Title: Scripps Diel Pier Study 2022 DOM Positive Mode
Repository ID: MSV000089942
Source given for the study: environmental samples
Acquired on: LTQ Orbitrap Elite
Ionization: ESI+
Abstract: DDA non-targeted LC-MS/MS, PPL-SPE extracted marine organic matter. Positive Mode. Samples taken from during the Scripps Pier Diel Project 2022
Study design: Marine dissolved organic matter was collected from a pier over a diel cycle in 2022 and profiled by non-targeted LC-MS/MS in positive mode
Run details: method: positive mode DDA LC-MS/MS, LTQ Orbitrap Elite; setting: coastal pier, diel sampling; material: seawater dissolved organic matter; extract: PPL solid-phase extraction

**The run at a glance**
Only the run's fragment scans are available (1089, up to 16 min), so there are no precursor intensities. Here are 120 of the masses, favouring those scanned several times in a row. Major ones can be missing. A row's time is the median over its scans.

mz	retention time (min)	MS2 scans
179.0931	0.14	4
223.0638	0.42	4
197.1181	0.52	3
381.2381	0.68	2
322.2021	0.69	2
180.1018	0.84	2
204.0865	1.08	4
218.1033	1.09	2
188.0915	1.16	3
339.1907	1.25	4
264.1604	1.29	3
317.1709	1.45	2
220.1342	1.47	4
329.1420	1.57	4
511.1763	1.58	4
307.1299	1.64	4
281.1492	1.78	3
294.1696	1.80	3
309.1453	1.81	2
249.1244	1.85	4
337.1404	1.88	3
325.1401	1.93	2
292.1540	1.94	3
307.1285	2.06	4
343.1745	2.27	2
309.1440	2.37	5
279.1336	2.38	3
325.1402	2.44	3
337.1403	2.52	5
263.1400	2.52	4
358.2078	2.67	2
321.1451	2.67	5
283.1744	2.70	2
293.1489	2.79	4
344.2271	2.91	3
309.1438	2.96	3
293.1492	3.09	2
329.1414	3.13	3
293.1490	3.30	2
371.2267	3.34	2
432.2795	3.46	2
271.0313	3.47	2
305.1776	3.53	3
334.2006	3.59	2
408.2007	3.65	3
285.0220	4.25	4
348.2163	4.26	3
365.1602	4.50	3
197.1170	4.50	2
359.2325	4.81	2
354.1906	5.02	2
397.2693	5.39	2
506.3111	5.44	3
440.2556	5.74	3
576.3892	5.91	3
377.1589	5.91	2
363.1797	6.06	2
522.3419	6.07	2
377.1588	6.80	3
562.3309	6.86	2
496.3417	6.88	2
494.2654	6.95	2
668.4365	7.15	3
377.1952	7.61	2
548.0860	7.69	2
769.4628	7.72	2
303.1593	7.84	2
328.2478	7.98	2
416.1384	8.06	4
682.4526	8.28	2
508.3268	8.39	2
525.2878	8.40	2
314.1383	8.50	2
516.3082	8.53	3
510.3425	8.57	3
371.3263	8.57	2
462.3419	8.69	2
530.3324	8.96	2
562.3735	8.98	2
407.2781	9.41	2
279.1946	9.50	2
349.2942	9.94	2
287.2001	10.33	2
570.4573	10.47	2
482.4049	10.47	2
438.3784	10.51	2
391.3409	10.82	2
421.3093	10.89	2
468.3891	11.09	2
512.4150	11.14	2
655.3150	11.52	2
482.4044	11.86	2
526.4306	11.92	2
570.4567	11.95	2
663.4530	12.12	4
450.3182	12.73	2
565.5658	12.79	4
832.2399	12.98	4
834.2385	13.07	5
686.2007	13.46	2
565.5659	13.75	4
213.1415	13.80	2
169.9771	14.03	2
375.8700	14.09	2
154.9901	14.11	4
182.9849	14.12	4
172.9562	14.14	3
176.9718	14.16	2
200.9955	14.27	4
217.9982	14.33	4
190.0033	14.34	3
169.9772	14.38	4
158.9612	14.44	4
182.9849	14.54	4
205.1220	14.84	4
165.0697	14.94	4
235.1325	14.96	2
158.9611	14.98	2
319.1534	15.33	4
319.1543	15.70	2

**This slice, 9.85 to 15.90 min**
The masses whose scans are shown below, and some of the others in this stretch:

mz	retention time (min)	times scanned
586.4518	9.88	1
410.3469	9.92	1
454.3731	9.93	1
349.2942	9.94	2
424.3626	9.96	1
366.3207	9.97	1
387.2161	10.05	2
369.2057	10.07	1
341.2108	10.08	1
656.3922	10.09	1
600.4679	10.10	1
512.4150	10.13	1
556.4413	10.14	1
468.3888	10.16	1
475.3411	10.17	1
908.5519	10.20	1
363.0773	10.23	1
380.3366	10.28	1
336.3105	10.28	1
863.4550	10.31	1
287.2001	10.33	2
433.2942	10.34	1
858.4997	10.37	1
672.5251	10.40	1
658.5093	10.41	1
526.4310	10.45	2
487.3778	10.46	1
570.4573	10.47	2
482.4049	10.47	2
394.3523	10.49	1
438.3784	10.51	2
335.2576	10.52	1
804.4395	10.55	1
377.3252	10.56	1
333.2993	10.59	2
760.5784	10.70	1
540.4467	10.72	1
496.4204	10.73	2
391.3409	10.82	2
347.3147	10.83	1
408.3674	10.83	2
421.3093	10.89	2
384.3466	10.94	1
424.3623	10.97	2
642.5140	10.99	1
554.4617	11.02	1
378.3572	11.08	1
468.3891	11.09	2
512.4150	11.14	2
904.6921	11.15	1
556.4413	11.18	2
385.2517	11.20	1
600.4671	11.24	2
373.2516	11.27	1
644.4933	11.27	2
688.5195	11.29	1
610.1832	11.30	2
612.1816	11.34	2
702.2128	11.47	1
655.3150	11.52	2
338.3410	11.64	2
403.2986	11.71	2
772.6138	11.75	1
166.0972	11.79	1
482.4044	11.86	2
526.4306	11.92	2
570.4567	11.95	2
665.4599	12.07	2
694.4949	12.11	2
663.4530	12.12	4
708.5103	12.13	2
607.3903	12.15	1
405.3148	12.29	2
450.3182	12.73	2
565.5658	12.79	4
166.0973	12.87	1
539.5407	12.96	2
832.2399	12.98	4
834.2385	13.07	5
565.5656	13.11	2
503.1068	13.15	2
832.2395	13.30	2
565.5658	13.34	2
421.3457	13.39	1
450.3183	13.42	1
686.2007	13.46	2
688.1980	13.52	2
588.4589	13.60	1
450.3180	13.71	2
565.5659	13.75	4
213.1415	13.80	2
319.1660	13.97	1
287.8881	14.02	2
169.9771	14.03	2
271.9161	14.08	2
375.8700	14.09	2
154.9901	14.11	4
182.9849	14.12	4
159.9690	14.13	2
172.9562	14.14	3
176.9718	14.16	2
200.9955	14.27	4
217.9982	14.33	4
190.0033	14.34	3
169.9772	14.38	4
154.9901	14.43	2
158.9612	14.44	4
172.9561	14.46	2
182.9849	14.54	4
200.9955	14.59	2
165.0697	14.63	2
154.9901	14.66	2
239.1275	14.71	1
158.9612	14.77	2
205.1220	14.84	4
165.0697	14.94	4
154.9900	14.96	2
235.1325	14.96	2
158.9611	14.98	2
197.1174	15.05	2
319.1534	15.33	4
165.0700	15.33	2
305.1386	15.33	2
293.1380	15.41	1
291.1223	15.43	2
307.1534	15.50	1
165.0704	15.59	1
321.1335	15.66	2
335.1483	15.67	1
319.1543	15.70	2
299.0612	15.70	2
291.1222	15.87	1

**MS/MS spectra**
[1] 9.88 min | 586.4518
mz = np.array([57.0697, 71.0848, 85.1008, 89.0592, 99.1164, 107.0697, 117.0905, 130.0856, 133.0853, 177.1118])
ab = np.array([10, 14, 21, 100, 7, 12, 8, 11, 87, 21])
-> [M+NH4]+ of C29H60O10; a weak lead is CCCCCCCCCCCOCCOCCOCCOCCOCCOCCOCCOCCOCCO or something close to it.
Peak assignments:
  57.0697 = C4H9+
  71.0848 = C5H11+
  85.1008 = C6H13+
  89.0592 = C4H9O2+
  99.1164 = C7H15+
  107.0697 = C4H11O3+
  117.0905 = C6H13O2+
  133.0853 = C6H13O3+
  177.1118 = C8H17O4+

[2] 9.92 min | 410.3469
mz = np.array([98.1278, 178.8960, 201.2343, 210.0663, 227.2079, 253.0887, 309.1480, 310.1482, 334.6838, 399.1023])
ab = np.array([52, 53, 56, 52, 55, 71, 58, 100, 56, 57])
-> Composition C21H48NO6+; not identified further. A better scan would help confirm this.

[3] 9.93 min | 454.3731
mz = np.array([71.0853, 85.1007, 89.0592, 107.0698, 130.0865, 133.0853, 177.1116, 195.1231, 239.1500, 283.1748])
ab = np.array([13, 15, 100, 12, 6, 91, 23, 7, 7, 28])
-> [M+NH4]+ of C23H48O7; a weak lead is CCCCCCCCCCCOCCOCCOCCOCCOCCOCCO or something close to it.
Peak assignments:
  71.0853 = C5H11+
  85.1007 = C6H13+
  89.0592 = C4H9O2+
  107.0698 = C4H11O3+
  133.0853 = C6H13O3+
  177.1116 = C8H17O4+
  283.1748 = C12H27O7+

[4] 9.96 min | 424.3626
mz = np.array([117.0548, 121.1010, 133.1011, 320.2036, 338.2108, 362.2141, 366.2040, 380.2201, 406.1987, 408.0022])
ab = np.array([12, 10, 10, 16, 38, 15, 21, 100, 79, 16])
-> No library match. No confident formula. Low-mass fragments fit 133.1011 C10H13+, 121.1010 C9H13+.

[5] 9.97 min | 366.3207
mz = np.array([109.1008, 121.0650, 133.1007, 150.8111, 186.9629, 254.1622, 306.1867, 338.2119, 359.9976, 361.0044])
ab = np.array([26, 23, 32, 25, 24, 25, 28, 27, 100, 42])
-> Composition C19H44NO5+; not identified further. A better scan would help confirm this.

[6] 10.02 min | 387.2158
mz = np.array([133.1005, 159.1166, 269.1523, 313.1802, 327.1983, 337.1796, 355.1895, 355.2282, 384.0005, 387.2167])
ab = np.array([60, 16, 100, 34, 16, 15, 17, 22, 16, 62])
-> Composition C23H31O5+; not identified further.
Peak assignments:
  133.1005 = C10H13+
  159.1166 = C12H15+
  269.1523 = C18H21O2+
  355.1895 = C22H27O4+ (CH4O lost)
  387.2167 = C23H31O5+ (precursor)

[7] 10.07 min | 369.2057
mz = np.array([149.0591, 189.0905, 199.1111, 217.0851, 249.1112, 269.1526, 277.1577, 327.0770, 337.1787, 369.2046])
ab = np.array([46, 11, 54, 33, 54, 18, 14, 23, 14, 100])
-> Composition C23H29O4+; not identified further.
Peak assignments:
  149.0591 = C9H9O2+
  189.0905 = C12H13O2+
  199.1111 = C14H15O+
  217.0851 = C13H13O3+
  249.1112 = C14H17O4+
  269.1526 = C18H21O2+
  277.1577 = C20H21O+ (C3H8O3 lost)
  337.1787 = C22H25O3+ (CH4O lost)
  369.2046 = C23H29O4+ (precursor)

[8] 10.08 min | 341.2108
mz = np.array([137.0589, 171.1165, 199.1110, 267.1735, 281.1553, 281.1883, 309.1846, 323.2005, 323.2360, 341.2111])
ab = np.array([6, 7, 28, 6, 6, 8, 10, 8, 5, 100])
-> Composition C22H29O3+; not identified further.
Peak assignments:
  137.0589 = C8H9O2+
  171.1165 = C13H15+
  199.1110 = C14H15O+
  267.1735 = C19H23O+ (C3H6O2 lost)
  281.1883 = C20H25O+ (C2H4O2 lost)
  341.2111 = C22H29O3+ (precursor)

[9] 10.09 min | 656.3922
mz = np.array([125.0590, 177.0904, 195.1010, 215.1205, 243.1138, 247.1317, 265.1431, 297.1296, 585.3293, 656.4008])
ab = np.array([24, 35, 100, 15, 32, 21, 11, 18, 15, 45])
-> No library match. No confident formula. Low-mass fragments fit 125.0590 C7H9O2+.

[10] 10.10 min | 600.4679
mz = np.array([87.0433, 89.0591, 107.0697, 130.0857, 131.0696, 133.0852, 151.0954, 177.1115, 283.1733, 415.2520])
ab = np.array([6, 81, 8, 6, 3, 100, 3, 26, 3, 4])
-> Polidocanol, CCCCCCCCCCCCOCCOCCOCCOCCOCCOCCOCCOCCOCCO or a close isomer (C30H62O10, [M+NH4]+). Class: Organooxygen compounds.
Structure candidates for C30H62O10 [M+NH4]+, most likely first:
  Polidocanol, CCCCCCCCCCCCOCCOCCOCCOCCOCCOCCOCCOCCOCCO (0.43)
  none of these (0.57)
Peak assignments:
  87.0433 = C4H7O2+
  89.0591 = C4H9O2+
  107.0697 = C4H11O3+
  133.0852 = C6H13O3+
  177.1115 = C8H17O4+
  415.2520 = C18H39O10+

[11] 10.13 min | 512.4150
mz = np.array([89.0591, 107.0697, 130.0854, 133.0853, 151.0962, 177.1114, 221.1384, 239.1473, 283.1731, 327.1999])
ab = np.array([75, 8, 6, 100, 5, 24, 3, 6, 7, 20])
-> Ion C26H58NO8+, likely [M+NH4]+ of C26H54O8; structure open.
Peak assignments:
  89.0591 = C4H9O2+
  107.0697 = C4H11O3+
  133.0853 = C6H13O3+
  151.0962 = C6H15O4+
  177.1114 = C8H17O4+
  239.1473 = C10H23O6+
  283.1731 = C12H27O7+
  327.1999 = C14H31O8+

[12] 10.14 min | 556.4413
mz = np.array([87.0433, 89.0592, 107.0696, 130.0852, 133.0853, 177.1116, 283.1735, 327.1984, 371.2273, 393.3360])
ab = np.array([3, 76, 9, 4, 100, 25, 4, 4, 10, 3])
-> [M+NH4]+ of C28H58O9; a weak lead is Octaethylene glycol monododecyl ether, CCCCCCCCCCCCOCCOCCOCCOCCOCCOCCOCCOCCO or something close to it. Class: Organooxygen compounds.
Peak assignments:
  89.0592 = C4H9O2+
  107.0696 = C4H11O3+
  133.0853 = C6H13O3+
  177.1116 = C8H17O4+

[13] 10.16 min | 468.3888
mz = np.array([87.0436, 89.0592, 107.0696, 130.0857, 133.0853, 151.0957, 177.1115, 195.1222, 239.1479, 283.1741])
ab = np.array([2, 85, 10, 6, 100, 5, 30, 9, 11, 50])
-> Ion C24H54NO7+, likely [M+NH4]+ of C24H50O7; structure open.
Structure candidates for C24H50O7 [M+NH4]+, most likely first:
  Hexaethylene glycol monododecyl ether, CCCCCCCCCCCCOCCOCCOCCOCCOCCOCCO (0.21)
  CCCCCCCCCCC(C)OCCOCCOCCOCCOCCOCCO (in silico) (0.05)
  none of these (0.74)
Peak assignments:
  107.0696 = C4H11O3+
  151.0957 = C6H15O4+
  195.1222 = C8H19O5+
  239.1479 = C10H23O6+
  283.1741 = C12H27O7+

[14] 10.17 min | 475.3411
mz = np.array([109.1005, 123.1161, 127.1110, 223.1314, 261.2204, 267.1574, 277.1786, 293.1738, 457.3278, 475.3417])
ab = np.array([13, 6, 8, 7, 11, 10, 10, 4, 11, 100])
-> Composition C29H47O5+; not identified further.
Peak assignments:
  109.1005 = C8H13+
  123.1161 = C9H15+
  127.1110 = C8H15O+
  223.1314 = C13H19O3+
  261.2204 = C18H29O+
  267.1574 = C15H23O4+
  277.1786 = C17H25O3+
  293.1738 = C17H25O4+
  475.3417 = C29H47O5+ (precursor)

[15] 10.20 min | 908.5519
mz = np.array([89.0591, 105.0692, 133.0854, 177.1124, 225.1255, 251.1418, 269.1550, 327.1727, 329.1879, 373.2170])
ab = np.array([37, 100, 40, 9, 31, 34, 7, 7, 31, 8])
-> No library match. No confident formula. Low-mass fragments fit 133.0854 C6H13O3+, 105.0692 C8H9+, 89.0591 C4H9O2+.

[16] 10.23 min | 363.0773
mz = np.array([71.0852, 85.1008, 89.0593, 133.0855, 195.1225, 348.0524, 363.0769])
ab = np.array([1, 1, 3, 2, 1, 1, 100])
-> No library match. Formula candidates: C11H15N4O10+, score 0.23; C10H19O14+, score 0.08. Low-mass fragments fit 133.0855 C6H13O3+, 89.0593 C4H9O2+, 85.1008 C6H13+, 71.0852 C5H11+.

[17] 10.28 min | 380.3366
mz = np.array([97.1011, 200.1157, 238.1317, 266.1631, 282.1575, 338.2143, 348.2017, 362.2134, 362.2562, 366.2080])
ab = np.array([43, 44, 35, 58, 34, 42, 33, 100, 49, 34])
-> Ion formula probably C20H46NO5+. A better scan would help confirm this.

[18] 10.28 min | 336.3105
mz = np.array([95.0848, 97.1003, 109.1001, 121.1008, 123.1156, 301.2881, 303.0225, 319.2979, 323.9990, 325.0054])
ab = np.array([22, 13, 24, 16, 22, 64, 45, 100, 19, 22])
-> Ion formula probably C18H42NO4+. A better scan would help confirm this.

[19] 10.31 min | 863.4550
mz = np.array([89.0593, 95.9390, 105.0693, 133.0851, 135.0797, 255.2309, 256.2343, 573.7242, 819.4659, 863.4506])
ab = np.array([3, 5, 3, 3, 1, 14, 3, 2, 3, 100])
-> Ion C47H68NaO13+, likely [M+Na]+ of C47H68O13; structure open. Another ion of the same compound would help confirm this.
Peak assignments:
  105.0693 = C8H9+
  135.0797 = C9H11O+
  255.2309 = C16H31O2+
  863.4506 = C47H68NaO13+ (precursor)

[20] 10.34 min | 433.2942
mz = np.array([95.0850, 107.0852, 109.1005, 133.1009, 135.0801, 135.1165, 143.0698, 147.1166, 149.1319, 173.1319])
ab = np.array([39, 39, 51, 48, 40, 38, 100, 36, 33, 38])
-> Composition C26H41O5+; not identified further.
Peak assignments:
  95.0850 = C7H11+
  107.0852 = C8H11+
  109.1005 = C8H13+
  133.1009 = C10H13+
  135.0801 = C9H11O+
  135.1165 = C10H15+
  143.0698 = C7H11O3+
  147.1166 = C11H15+
  149.1319 = C11H17+
  173.1319 = C13H17+

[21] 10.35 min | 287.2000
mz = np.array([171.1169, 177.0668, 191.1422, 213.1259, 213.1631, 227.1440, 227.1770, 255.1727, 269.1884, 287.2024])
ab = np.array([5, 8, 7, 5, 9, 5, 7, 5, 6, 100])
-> Composition C19H27O2+; not identified further.

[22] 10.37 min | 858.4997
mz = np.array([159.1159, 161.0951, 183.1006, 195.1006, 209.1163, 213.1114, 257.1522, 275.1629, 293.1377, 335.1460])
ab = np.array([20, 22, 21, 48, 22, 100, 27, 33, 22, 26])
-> Appears at about the same time as scan 19, and together they fit one molecule, C47H68O13, as [M+Na]+ there and [M+NH4]+ here. So this ion is probably C47H72NO13+.
Peak assignments:
  159.1159 = C12H15+
  161.0951 = C11H13O+
  183.1006 = C10H15O3+
  195.1006 = C11H15O3+
  209.1163 = C12H17O3+
  213.1114 = C11H17O4+
  257.1522 = C17H21O2+
  275.1629 = C17H23O3+
  293.1377 = C16H21O5+

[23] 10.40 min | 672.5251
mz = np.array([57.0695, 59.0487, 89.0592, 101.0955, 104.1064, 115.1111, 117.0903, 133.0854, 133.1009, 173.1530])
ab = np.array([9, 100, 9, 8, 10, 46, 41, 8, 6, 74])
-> Ion C34H74NO11+, likely [M+NH4]+ of C34H70O11; structure open.
Structure candidates for C34H70O11 [M+NH4]+, most likely first:
  CCCCOC(C)COC(C)COC(C)COC(C)COC(C)COC(C)COC(C)COC(C)COC(C)COC(C)CO (0.20)
  CCCCOCC(C)OCC(C)OCC(C)OCC(C)OCC(C)OCC(C)OCC(C)OCC(C)OCC(C)OCC(C)O (in silico) (0.18)
  none of these (0.62)
Peak assignments:
  57.0695 = C4H9+
  59.0487 = C3H7O+
  89.0592 = C4H9O2+
  101.0955 = C6H13O+
  115.1111 = C7H15O+
  117.0903 = C6H13O2+
  133.0854 = C6H13O3+
  133.1009 = C10H13+
  173.1530 = C10H21O2+

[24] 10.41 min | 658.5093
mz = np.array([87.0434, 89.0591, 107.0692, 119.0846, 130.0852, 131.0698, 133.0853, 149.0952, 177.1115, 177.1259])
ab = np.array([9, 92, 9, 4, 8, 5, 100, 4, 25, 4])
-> Ion C33H72NO11+, likely [M+NH4]+ of C33H68O11; structure open.
Structure candidates for C33H68O11 [M+NH4]+, most likely first:
  C13-Alcohol-10-ethoxylate, CCCCCCCCCCCCCOCCOCCOCCOCCOCCOCCOCCOCCOCCOCCO (0.22)
  CCCCCCCCCCCC(C)OCCOCCOCCOCCOCCOCCOCCOCCOCCOCCO (0.20)
  CC(C)CCCCCCCCCCOCCOCCOCCOCCOCCOCCOCCOCCOCCOCCO (0.05)
  none of these (0.53)
Peak assignments:
  87.0434 = C4H7O2+
  89.0591 = C4H9O2+
  107.0692 = C4H11O3+
  131.0698 = C6H11O3+
  133.0853 = C6H13O3+
  177.1115 = C8H17O4+

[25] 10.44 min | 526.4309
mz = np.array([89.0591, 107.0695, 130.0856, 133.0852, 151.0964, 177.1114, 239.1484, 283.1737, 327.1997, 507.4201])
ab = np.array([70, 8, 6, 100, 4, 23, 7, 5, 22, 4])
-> Ion C27H60NO8+, likely [M+NH4]+ of C27H56O8; structure open.
Structure candidates for C27H56O8 [M+NH4]+, most likely first:
  CCCCCCCCCCCCCOCCOCCOCCOCCOCCOCCOCCO (0.19)
  CCCCCCCCCCCC(C)OCCOCCOCCOCCOCCOCCOCCO (in silico) (0.10)
  none of these (0.71)
Peak assignments:
  107.0695 = C4H11O3+
  239.1484 = C10H23O6+
  283.1737 = C12H27O7+
  327.1997 = C14H31O8+

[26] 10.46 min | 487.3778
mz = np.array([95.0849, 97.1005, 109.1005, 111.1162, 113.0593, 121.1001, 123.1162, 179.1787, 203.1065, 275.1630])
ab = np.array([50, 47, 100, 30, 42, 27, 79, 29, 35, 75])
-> Composition C31H51O4+; not identified further.
Peak assignments:
  95.0849 = C7H11+
  97.1005 = C7H13+
  109.1005 = C8H13+
  111.1162 = C8H15+
  113.0593 = C6H9O2+
  121.1001 = C9H13+
  123.1162 = C9H15+
  179.1787 = C13H23+
  203.1065 = C13H15O2+
  275.1630 = C17H23O3+

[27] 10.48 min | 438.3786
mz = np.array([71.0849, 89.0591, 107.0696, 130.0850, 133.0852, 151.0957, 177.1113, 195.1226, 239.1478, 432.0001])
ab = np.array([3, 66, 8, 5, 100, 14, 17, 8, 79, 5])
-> Ion C23H52NO6+, likely [M+NH4]+ of C23H48O6; structure open. Class: Organooxygen compounds.
Structure candidates for C23H48O6 [M+NH4]+, most likely first:
  2-[2-[2-[2-(2-tridecoxyethoxy)ethoxy]ethoxy]ethoxy]ethanol, CCCCCCCCCCCCCOCCOCCOCCOCCOCCO (0.20)
  CCCCCCCCCCCC(C)OCCOCCOCCOCCOCCO (in silico) (0.11)
  none of these (0.69)
Peak assignments:
  107.0696 = C4H11O3+
  151.0957 = C6H15O4+
  195.1226 = C8H19O5+
  239.1478 = C10H23O6+

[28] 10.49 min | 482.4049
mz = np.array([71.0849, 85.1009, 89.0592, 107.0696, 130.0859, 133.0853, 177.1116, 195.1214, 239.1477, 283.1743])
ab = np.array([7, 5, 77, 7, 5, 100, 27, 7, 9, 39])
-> Ion C25H56NO7+, likely [M+NH4]+ of C25H52O7; structure open.
Structure candidates for C25H52O7 [M+NH4]+, most likely first:
  CCCCCCCCCCCCCOCCOCCOCCOCCOCCOCCO (0.19)
  CCCCCCCCCCCC(C)OCCOCCOCCOCCOCCOCCO (in silico) (0.08)
  none of these (0.73)
Peak assignments:
  71.0849 = C5H11+
  85.1009 = C6H13+
  107.0696 = C4H11O3+
  195.1214 = C8H19O5+
  239.1477 = C10H23O6+
  283.1743 = C12H27O7+

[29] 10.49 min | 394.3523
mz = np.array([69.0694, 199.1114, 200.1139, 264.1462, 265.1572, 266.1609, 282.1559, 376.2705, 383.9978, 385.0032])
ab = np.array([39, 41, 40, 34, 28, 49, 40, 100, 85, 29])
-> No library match. No confident formula. Low-mass fragments fit 69.0694 C5H9+.

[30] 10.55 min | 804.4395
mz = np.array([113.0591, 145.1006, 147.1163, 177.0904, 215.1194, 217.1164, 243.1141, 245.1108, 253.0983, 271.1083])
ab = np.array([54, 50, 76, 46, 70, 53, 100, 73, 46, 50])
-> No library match. No confident formula. Low-mass fragments fit 147.1163 C11H15+, 145.1006 C11H13+, 113.0591 C6H9O2+.

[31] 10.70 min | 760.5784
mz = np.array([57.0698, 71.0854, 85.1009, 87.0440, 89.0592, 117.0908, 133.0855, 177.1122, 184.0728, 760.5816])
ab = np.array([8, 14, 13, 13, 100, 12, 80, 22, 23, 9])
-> Ion C38H82NO13+, likely [M+NH4]+ of C38H78O13; structure open.
Peak assignments:
  57.0698 = C4H9+
  71.0854 = C5H11+
  85.1009 = C6H13+
  87.0440 = C4H7O2+
  89.0592 = C4H9O2+
  117.0908 = C6H13O2+
  133.0855 = C6H13O3+
  177.1122 = C8H17O4+
  760.5816 = C38H82NO13+ (precursor)

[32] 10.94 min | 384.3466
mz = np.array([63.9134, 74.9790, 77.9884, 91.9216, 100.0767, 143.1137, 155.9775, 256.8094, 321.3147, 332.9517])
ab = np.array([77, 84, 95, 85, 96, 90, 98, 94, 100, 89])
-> Composition C23H46NO3+; not identified further.

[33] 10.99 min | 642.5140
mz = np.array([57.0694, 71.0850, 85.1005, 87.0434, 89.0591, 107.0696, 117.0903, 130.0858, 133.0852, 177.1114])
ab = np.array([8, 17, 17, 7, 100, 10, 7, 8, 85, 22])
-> [M+NH4]+ of C33H68O10; a weak lead is CCCCCCCCCCCCCCCOCCOCCOCCOCCOCCOCCOCCOCCOCCO or something close to it.
Peak assignments:
  57.0694 = C4H9+
  71.0850 = C5H11+
  85.1005 = C6H13+
  87.0434 = C4H7O2+
  89.0591 = C4H9O2+
  107.0696 = C4H11O3+
  117.0903 = C6H13O2+
  133.0852 = C6H13O3+
  177.1114 = C8H17O4+

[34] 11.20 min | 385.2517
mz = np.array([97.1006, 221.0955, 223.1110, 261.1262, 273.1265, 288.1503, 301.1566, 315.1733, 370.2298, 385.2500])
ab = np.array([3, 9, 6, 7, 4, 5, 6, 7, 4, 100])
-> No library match. Formula candidates: C28H33O+, score 0.72. Under C28H33O+: fragments: 315.1733 C23H23O+, 301.1566 C22H21O+, 273.1265 C20H17O+, 261.1262 C19H17O+, 223.1110 C16H15O+, 221.0955 C16H13O+, 97.1006 C7H13+.

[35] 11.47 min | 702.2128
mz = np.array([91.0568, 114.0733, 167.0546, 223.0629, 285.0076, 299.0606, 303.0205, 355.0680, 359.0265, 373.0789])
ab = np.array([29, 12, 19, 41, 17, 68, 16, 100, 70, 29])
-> Reads as siloxane background ion.

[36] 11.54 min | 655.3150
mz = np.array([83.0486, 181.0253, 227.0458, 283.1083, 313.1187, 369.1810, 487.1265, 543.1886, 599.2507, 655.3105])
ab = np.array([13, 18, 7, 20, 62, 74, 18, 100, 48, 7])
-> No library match. Formula candidates: C33H53O9P2+, score 0.24. Losses from the precursor: C4H8 to 599.2507. Low-mass fragments fit 83.0486 C5H7O+.

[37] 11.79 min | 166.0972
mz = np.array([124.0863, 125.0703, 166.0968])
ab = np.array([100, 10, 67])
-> Ion C8H12N3O+, likely [M+H]+ of C8H11N3O; structure open.
Peak assignments:
  124.0863 = C6H10N3+ (C2H2O lost)
  125.0703 = C6H9N2O+ (C2H3N lost)
  166.0968 = C8H12N3O+ (precursor)

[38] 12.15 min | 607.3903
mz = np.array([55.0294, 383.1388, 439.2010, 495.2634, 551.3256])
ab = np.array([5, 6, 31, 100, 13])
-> Ion C38H56O4P+, likely [M+H]+ of C38H55O4P; structure open. Class: Organic phosphoric acids and derivatives.
Structure candidates for C38H55O4P [M+H]+, most likely first:
  CC(C)(C)c1ccc(OP(=O)(Oc2ccc(C(C)(C)C)cc2C(C)(C)C)Oc2ccc(C(C)(C)C)cc2C(C)(C)C)cc1 (in silico) (0.16)
  (2-tert-butylphenyl) bis(2,4-ditert-butylphenyl) phosphate, CC(C)(C)c1ccc(OP(=O)(Oc2ccccc2C(C)(C)C)Oc2ccc(C(C)(C)C)cc2C(C)(C)C)c(C(C)(C)C)c1 (0.04)
  none of these (0.80)
Peak assignments:
  383.1388 = C22H24O4P+
  439.2010 = C26H32O4P+
  495.2634 = C30H40O4P+
  551.3256 = C34H48O4P+ (C4H8 lost)

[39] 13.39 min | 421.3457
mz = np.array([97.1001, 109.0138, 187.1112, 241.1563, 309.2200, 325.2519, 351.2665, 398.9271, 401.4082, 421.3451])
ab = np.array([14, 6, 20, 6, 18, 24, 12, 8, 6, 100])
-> Ion formula probably C30H45O+.
Peak assignments:
  97.1001 = C7H13+
  187.1112 = C13H15O+
  309.2200 = C22H29O+
  325.2519 = C23H33O+ (C7H12 lost)
  351.2665 = C25H35O+ (C5H10 lost)
  421.3451 = C30H45O+ (precursor)

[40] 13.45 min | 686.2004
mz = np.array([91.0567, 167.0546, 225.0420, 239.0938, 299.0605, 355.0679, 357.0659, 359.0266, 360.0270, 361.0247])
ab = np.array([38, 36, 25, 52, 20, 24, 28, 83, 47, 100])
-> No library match. No confident formula.

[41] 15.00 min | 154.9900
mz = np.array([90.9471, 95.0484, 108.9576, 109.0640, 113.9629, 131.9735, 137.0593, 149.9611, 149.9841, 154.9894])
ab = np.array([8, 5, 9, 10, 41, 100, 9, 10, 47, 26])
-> Reads as inorganic or metal-containing ion.

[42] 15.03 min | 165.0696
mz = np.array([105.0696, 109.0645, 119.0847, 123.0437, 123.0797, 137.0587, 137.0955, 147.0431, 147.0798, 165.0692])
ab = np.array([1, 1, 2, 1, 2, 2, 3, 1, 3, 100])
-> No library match. No confident formula.

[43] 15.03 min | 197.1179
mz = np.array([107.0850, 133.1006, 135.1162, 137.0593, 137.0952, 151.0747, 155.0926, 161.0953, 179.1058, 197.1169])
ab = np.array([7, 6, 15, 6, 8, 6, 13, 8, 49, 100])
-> [M+H]+ of C11H16O3, probably Loliolide, CC1(C)CC(O)CC2(C)OC(=O)C=C12.
Structure candidates for C11H16O3 [M+H]+, most likely first:
  Loliolide, CC1(C)CC(O)CC2(C)OC(=O)C=C12 (0.71)
  none of these (0.29)
Peak assignments:
  107.0850 = C8H11+ (C3H6O3 lost)
  133.1006 = C10H13+ (CH2O2 + H2O lost)
  135.1162 = C10H15+ (CH2O3 lost)
  137.0593 = C8H9O2+ (C3H8O lost)
  137.0952 = C9H13O+ (C2H4O2 lost)
  151.0747 = C9H11O2+ (C2H6O lost)
  161.0953 = C11H13O+ (2 H2O lost)
  179.1058 = C11H15O2+ (H2O lost)
  197.1169 = C11H17O3+ (precursor)

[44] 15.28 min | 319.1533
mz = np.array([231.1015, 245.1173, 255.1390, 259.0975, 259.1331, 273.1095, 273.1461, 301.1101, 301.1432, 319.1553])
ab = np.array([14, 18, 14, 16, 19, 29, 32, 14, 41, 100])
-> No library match. No confident formula. Losses from the precursor: CH2O2 to 273.1461.

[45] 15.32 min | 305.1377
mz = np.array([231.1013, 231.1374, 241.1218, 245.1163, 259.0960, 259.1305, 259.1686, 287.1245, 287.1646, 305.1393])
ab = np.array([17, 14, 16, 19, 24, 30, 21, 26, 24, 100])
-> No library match. No confident formula. Losses from the precursor: CH2O2 to 259.1305, C2H6O to 259.0960, C2H4O2 to 245.1163, CH2O2 + H2O to 241.1218.

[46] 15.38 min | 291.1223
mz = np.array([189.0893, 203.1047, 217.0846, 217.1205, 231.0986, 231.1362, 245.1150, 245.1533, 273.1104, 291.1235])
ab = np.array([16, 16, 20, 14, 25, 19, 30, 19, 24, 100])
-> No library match. No confident formula. Losses from the precursor: H2O to 273.1104, CH2O2 to 245.1150, C2H2O3 to 217.1205.

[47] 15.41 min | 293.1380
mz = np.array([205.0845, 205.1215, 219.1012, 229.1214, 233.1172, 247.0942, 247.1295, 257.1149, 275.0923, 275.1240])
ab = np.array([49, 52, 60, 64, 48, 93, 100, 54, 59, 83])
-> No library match. No confident formula. Losses from the precursor: C2H4O2 to 233.1172, CH2O2 + H2O to 229.1214.

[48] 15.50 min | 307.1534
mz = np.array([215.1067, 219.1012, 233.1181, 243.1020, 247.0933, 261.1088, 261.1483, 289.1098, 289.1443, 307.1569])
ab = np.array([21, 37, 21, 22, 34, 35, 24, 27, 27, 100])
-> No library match. No confident formula. Losses from the precursor: CH2O2 to 261.1483.

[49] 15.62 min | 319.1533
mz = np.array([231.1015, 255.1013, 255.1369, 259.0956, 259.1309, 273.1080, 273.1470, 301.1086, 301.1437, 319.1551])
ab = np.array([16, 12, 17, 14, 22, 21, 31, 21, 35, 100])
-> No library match. No confident formula. Losses from the precursor: CH2O2 to 273.1470, C2H4O2 to 259.1309, CH2O2 + H2O to 255.1369.

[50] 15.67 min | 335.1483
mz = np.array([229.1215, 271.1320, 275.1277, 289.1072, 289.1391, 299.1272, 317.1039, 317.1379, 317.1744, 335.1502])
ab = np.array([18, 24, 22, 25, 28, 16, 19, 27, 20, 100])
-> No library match. No confident formula. Losses from the precursor: H2O to 317.1379, 2 H2O to 299.1272, CH2O2 + H2O to 271.1320.

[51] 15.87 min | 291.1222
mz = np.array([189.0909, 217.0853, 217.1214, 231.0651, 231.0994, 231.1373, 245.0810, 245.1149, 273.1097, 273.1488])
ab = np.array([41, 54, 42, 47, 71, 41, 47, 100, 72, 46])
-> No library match. No confident formula. Losses from the precursor: H2O to 273.1097, CH2O2 to 245.1149, C2H4O2 to 231.0994, C2H2O3 to 217.1214.

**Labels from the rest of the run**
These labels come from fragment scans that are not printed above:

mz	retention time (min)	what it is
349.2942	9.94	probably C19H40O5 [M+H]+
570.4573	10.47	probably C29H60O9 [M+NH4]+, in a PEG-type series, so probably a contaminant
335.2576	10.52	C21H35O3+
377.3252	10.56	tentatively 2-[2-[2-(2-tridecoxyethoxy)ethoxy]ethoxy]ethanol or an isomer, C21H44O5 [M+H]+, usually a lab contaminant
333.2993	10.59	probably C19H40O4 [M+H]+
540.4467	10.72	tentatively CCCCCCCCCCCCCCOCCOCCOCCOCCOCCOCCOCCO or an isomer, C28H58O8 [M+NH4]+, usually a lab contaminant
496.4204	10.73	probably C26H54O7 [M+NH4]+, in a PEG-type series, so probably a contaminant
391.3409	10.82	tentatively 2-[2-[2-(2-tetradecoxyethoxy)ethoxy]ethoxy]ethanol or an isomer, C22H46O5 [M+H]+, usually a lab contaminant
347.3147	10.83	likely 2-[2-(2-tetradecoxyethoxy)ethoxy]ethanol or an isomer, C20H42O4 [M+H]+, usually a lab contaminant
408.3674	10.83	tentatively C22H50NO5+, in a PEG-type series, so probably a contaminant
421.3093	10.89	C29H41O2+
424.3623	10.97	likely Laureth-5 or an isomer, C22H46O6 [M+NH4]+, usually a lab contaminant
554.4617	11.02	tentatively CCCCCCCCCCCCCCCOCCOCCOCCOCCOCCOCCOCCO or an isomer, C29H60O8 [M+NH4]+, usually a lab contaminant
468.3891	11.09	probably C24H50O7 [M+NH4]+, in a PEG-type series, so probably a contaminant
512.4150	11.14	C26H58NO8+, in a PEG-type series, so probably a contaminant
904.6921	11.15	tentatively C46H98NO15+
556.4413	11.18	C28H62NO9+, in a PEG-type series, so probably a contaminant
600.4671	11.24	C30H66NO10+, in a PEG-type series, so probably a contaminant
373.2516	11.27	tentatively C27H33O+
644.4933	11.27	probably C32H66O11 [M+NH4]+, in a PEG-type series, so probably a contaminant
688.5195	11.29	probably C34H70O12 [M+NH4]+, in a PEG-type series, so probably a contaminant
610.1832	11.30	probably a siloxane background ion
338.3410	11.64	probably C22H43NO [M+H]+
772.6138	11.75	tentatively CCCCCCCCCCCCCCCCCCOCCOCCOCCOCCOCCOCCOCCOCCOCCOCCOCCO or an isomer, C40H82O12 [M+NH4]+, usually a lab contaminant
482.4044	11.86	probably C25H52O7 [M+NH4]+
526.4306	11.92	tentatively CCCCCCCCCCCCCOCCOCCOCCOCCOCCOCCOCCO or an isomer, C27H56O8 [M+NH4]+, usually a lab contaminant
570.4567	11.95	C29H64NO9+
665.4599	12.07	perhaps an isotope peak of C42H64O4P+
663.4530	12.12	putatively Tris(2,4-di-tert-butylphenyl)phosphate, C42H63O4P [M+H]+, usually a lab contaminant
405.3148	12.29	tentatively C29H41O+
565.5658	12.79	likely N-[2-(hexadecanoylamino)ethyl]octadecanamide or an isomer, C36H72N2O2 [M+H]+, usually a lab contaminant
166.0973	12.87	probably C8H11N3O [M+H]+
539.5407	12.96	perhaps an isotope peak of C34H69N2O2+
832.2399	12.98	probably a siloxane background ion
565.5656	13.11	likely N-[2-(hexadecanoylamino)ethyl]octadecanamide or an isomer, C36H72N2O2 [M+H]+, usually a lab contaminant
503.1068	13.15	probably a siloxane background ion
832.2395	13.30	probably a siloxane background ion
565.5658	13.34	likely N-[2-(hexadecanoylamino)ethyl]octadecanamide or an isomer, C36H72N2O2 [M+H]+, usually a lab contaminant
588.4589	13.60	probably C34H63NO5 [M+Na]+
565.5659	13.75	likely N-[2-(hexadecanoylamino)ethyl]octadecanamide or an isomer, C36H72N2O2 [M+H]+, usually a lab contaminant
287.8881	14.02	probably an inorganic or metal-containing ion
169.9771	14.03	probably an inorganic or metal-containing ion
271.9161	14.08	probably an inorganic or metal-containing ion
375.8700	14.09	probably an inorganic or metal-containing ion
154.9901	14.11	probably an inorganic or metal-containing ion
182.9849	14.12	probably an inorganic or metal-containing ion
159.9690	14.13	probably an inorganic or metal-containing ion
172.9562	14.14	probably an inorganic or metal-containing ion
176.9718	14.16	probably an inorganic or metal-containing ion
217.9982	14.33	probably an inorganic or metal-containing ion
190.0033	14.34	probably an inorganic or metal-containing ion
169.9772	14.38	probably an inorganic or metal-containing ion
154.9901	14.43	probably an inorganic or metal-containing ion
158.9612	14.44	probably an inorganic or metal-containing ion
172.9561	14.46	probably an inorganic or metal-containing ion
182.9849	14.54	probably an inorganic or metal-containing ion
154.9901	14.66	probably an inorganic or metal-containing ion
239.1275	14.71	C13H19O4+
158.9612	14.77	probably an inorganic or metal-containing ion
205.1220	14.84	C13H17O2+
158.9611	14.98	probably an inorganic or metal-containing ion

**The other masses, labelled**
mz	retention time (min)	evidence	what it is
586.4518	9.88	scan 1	tentatively CCCCCCCCCCCOCCOCCOCCOCCOCCOCCOCCOCCOCCO or an isomer, C29H60O10 [M+NH4]+, usually a lab contaminant
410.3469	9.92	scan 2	probably C21H48NO6+
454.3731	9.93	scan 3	tentatively CCCCCCCCCCCOCCOCCOCCOCCOCCOCCO or an isomer, C23H48O7 [M+NH4]+, usually a lab contaminant
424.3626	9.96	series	probably an ethoxylated polymer, one of a series 44.026 Da apart in neutral mass
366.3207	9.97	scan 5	probably C19H44NO5+
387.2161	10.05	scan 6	C23H31O5+
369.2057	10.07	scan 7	C23H29O4+
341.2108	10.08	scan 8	C22H29O3+
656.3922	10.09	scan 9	unknown
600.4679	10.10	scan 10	Polidocanol or an isomer, C30H62O10 [M+NH4]+, usually a lab contaminant
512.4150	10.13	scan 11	probably C26H54O8 [M+NH4]+, in a PEG-type series, so probably a contaminant
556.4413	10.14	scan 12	tentatively Octaethylene glycol monododecyl ether or an isomer, C28H58O9 [M+NH4]+, usually a lab contaminant
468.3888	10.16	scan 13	probably C24H50O7 [M+NH4]+, in a PEG-type series, so probably a contaminant
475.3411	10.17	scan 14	C29H47O5+
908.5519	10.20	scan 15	unknown
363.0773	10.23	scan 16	unknown
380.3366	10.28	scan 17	tentatively C20H46NO5+, in a PEG-type series, so probably a contaminant
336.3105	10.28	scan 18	tentatively C18H42NO4+, in a PEG-type series, so probably a contaminant
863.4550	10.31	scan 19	probably C47H68O13 [M+Na]+
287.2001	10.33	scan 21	probably C19H27O2+
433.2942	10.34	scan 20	C26H41O5+
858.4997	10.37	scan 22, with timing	probably [M+NH4]+ of the molecule that gives 863.4550 (C47H68O13)
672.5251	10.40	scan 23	probably C34H70O11 [M+NH4]+, in a PEG-type series, so probably a contaminant
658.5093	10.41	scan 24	probably C33H68O11 [M+NH4]+
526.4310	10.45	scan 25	probably C27H56O8 [M+NH4]+, in a PEG-type series, so probably a contaminant
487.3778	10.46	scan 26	C31H51O4+
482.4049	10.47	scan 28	probably C25H52O7 [M+NH4]+, in a PEG-type series, so probably a contaminant
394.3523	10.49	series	probably an ethoxylated polymer, one of a series 44.026 Da apart in neutral mass
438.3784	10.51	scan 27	probably C23H48O6 [M+NH4]+, in a PEG-type series, so probably a contaminant
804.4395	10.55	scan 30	unknown
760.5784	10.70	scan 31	probably C38H78O13 [M+NH4]+, in a PEG-type series, so probably a contaminant
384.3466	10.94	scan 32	probably C23H46NO3+
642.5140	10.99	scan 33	tentatively CCCCCCCCCCCCCCCOCCOCCOCCOCCOCCOCCOCCOCCOCCO or an isomer, C33H68O10 [M+NH4]+, usually a lab contaminant
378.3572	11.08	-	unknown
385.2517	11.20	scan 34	unknown
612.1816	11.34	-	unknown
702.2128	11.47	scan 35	probably a siloxane background ion
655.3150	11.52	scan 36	unknown
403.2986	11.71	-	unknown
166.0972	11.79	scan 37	probably C8H11N3O [M+H]+
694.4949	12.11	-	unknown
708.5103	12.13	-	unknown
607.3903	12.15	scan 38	probably C38H55O4P [M+H]+
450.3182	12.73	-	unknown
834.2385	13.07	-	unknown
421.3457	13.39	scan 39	tentatively C30H45O+
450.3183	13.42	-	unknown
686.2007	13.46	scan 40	unknown
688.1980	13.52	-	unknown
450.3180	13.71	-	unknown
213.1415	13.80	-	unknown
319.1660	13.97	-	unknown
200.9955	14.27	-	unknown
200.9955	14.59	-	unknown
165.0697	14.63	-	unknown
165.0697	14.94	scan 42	unknown
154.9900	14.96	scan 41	probably an inorganic or metal-containing ion
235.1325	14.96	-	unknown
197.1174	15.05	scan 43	likely Loliolide, C11H16O3 [M+H]+
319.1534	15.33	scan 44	unknown
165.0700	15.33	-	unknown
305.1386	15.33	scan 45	unknown
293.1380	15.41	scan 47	unknown
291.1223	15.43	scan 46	unknown
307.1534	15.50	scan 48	unknown
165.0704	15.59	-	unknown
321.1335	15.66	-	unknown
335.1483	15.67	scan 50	unknown
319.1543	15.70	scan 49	unknown
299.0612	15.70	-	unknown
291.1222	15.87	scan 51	unknown

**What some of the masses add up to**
- At 10.31 min, 2 masses probably come from one molecule, C47H68O13: 863.4550 [M+Na]+ and 858.4997 [M+NH4]+.